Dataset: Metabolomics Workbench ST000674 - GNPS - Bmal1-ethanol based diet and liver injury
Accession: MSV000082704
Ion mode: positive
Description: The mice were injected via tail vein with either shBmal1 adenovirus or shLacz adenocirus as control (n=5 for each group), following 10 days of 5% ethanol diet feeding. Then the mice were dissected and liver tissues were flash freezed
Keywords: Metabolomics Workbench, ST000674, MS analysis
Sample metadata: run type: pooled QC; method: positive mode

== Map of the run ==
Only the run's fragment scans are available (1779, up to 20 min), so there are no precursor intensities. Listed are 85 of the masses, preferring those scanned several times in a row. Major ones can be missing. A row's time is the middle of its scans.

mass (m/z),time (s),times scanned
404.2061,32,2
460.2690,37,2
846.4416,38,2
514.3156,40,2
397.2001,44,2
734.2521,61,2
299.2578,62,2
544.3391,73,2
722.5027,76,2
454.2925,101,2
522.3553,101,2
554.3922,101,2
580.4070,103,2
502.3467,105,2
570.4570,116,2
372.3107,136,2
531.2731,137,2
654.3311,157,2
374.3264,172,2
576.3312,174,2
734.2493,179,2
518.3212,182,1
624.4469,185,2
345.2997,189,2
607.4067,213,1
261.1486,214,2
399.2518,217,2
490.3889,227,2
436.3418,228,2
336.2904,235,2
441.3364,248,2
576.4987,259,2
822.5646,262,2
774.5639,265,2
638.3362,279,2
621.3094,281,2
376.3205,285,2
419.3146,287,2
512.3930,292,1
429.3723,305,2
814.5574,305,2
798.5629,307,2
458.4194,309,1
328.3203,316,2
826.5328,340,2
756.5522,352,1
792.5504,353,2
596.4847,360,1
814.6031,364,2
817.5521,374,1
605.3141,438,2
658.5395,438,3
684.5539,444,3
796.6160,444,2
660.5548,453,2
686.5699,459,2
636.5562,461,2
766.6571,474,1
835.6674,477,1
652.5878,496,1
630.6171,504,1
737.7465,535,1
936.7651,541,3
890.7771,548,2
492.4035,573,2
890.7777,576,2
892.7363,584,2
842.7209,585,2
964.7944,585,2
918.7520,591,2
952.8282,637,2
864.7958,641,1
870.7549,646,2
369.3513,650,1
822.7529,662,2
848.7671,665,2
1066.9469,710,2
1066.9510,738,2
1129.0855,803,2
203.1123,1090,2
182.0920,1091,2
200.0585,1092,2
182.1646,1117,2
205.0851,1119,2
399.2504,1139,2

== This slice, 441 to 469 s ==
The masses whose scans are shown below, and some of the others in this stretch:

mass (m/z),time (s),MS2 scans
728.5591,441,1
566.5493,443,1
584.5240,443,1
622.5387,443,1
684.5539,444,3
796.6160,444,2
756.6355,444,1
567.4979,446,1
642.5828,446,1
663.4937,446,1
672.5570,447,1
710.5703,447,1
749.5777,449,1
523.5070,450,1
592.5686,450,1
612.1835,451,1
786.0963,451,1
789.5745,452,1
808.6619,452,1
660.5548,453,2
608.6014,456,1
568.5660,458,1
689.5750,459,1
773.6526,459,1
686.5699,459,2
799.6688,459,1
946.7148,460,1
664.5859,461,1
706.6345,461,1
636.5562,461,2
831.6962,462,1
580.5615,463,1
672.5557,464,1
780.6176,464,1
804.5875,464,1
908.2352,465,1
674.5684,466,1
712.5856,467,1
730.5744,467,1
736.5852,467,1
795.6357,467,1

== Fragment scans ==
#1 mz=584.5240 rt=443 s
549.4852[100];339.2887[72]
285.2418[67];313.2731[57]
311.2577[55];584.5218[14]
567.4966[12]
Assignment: Level 3: DG 32:1 | C35H66O5 | [M+NH4]+.
Peak assignments: 584.5218 = C35H70NO5+ (precursor); 567.4966 = C35H67O5+ loss of NH3; 549.4852 = C35H65O4+ loss of H2O + NH3; 339.2887 = C21H39O3+; 313.2731 = C19H37O3+; 311.2577 = C19H35O3+; 285.2418 = C17H33O3+

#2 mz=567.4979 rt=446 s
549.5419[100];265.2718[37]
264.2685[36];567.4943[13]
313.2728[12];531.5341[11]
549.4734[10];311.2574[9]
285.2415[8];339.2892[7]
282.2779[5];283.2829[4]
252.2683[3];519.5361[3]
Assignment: Appears at about the same time as scan 1, and together they fit one molecule, C35H66O5, as [M+NH4]+ there and [M+H]+ here. The ion is then C35H67O5+.

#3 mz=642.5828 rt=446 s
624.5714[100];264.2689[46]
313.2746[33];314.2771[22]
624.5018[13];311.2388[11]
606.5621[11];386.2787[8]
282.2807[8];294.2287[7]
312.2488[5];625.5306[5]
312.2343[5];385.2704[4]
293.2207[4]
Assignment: Best ion formula, uncertain: C42H76NO3+. (p = 0.70).
Peak assignments: 624.5714 = C42H74NO2+ loss of H2O; 606.5621 = C42H72NO+ loss of 2 H2O; 313.2746 = C19H37O3+; 312.2343 = C21H30NO+; 311.2388 = C22H31O+; 282.2807 = C18H36NO+; 264.2689 = C18H34N+

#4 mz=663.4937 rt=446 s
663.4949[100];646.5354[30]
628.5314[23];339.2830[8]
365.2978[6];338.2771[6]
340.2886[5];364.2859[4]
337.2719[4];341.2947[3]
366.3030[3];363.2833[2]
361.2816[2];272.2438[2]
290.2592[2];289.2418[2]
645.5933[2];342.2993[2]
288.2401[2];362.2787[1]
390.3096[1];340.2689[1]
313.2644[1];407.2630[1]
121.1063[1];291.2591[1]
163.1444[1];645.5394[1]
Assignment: Ion formula C41H68NaO5+; adduct and structure open. This ion alone may not settle the call.

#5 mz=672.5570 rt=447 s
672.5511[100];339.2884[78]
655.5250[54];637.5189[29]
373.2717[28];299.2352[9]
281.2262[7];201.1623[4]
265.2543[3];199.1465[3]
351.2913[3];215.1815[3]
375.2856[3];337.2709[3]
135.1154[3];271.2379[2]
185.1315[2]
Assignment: Fragments are those of a diacylglycerol. Mass fits DG 18:1_21:5, C42H70O5, as [M+NH4]+. Double-bond positions are not determined.
Peak assignments: 672.5511 = C42H74NO5+ (precursor); 637.5189 = C42H69O4+ loss of H2O + NH3; 339.2884 = C21H39O3+; 281.2262 = C21H29+; 265.2543 = C18H33O+

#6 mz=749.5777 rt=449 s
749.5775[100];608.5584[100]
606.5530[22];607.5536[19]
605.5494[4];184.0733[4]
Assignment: Losses from the precursor: C2H8NO4P to 608.5584. Tentative formulas, best first: C40H82N2O8P+, score 0.37. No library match.

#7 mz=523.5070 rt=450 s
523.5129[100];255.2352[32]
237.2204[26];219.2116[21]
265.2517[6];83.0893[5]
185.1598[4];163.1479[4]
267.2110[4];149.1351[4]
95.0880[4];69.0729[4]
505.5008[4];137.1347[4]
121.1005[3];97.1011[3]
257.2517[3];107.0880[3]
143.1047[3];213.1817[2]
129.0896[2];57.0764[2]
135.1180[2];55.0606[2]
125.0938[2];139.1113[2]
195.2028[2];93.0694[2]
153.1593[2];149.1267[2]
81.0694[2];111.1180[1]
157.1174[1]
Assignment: Losses from the precursor: H2O to 505.5008. Low-mass fragments fit 163.1479 C12H19+, 135.1180 C10H15+, 97.1011 C7H13+, 93.0694 C7H9+. No formula scored well. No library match.

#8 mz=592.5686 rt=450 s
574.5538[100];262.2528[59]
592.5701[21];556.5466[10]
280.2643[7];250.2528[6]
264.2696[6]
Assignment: A weak lead: Cer 38:2;O2, C38H73NO3, [M+H]+. (p = 0.59).
Peak assignments: 592.5701 = C38H74NO3+ (precursor); 574.5538 = C38H72NO2+ loss of H2O; 556.5466 = C38H70NO+ loss of 2 H2O; 280.2643 = C18H34NO+; 264.2696 = C18H34N+; 262.2528 = C18H32N+; 250.2528 = C17H32N+

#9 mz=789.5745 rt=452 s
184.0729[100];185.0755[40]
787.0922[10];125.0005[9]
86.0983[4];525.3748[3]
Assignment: Best ion formula, uncertain: C42H82N2O9P+. (p = 0.82).
Peak assignments: 184.0729 = C5H15NO4P+; 125.0005 = C2H6O4P+

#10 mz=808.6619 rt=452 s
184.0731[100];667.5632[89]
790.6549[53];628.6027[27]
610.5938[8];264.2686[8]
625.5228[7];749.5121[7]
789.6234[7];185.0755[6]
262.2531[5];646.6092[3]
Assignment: Losses from the precursor: H2O to 790.6549, C6H12O6 to 628.6027. No formula scored well. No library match.

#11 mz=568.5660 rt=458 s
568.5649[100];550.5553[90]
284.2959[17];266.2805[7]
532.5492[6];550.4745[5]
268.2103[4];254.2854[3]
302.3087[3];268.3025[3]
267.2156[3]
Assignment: C36H73NO3, seen as [M+H]+: Cer 36:0;O2. Sum composition; the individual chains are not resolved.
Peak assignments: 568.5649 = C36H74NO3+ (precursor); 550.5553 = C36H72NO2+ loss of H2O; 532.5492 = C36H70NO+ loss of 2 H2O; 284.2959 = C18H38NO+

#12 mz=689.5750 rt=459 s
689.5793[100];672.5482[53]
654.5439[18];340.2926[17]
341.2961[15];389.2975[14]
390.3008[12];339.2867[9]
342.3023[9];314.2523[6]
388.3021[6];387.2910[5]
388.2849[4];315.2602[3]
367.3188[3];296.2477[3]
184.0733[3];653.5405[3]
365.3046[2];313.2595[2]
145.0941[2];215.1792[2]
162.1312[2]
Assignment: Losses from the precursor: NH3 to 672.5482, H2O + NH3 to 654.5439. No formula scored well. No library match.

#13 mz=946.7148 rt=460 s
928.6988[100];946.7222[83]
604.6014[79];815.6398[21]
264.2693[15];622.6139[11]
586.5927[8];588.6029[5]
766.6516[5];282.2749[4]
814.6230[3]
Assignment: Ion formula C52H100NO13+; adduct and structure open. (p = 1.00).
Peak assignments: 946.7222 = C52H100NO13+ (precursor); 815.6398 = C50H87O8+; 622.6139 = C40H80NO3+; 604.6014 = C40H78NO2+; 586.5927 = C40H76NO+; 264.2693 = C18H34N+

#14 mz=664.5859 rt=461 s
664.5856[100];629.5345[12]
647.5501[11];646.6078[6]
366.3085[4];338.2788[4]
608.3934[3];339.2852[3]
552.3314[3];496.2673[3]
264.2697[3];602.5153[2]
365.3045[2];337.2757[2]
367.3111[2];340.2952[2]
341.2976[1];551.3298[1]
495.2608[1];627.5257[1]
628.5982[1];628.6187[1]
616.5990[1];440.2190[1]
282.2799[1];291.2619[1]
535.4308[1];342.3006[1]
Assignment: Ion formula C41H78NO5+; adduct and structure open.

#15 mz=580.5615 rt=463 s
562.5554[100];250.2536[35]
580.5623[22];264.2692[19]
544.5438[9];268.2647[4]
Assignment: A weak lead: Cer 37:1;O2, C37H73NO3, [M+H]+. (p = 0.68).
Peak assignments: 580.5623 = C37H74NO3+ (precursor); 562.5554 = C37H72NO2+ loss of H2O; 544.5438 = C37H70NO+ loss of 2 H2O; 264.2692 = C18H34N+; 250.2536 = C17H32N+

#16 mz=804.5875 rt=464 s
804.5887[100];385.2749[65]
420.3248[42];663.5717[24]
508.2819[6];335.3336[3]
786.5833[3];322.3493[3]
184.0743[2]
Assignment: Probably PE O-42:7, C47H82NO7P, as [M+H]+. (p = 0.74).
Peak assignments: 804.5887 = C47H83NO7P+ (precursor); 786.5833 = C47H81NO6P+ loss of H2O; 663.5717 = C45H75O3+; 508.2819 = C27H43NO6P+; 335.3336 = C23H43O+; 322.3493 = C22H44N+

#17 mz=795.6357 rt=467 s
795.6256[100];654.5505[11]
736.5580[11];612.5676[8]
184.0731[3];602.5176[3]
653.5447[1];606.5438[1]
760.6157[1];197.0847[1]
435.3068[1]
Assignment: Likely formula C44H89N2O6P ([M+Na]+, ion C44H89N2NaO6P+). A better scan would help confirm this. (p = 0.87)

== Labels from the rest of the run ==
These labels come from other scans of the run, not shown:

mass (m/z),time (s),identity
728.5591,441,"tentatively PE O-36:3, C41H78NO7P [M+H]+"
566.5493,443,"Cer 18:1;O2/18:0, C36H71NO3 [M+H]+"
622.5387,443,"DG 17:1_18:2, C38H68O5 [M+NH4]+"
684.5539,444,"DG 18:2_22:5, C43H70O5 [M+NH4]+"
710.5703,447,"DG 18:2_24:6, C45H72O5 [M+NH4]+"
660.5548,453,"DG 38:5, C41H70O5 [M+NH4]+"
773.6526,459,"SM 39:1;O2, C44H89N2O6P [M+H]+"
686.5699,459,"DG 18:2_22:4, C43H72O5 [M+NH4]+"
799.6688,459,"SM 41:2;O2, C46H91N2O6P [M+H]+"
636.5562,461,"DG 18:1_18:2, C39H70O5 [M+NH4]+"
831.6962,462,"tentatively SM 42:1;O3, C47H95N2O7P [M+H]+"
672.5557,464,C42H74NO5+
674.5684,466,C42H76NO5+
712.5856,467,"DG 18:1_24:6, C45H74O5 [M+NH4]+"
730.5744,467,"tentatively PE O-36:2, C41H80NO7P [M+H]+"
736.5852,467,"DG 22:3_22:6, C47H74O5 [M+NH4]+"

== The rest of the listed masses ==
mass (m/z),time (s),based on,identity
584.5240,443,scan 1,"DG 32:1, C35H66O5 [M+NH4]+"
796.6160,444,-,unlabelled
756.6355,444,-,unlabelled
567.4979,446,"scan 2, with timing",probably [M+H]+ of the molecule that gives 584.5240 (DG 32:1)
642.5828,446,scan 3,tentatively C42H76NO3+
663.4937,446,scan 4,probably C41H68NaO5+
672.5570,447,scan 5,"DG 18:1_21:5, C42H70O5 [M+NH4]+"
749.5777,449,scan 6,unlabelled
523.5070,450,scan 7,unlabelled
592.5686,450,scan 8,"tentatively Cer 38:2;O2, C38H73NO3 [M+H]+"
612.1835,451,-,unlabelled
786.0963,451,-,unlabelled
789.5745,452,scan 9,tentatively C42H82N2O9P+
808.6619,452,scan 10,unlabelled
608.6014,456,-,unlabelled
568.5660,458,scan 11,"putatively Cer 36:0;O2, C36H73NO3 [M+H]+"
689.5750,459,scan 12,unlabelled
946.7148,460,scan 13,C52H100NO13+
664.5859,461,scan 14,probably C41H78NO5+
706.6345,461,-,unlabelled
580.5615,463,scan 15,"tentatively Cer 37:1;O2, C37H73NO3 [M+H]+"
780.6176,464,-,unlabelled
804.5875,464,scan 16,"likely PE O-42:7, C47H82NO7P [M+H]+"
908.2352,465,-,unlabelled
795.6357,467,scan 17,probably C44H89N2O6P [M+Na]+

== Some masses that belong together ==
- At 443 s, 2 masses probably come from one molecule, DG 32:1 (C35H66O5): 584.5240 [M+NH4]+ and 567.4979 [M+H]+.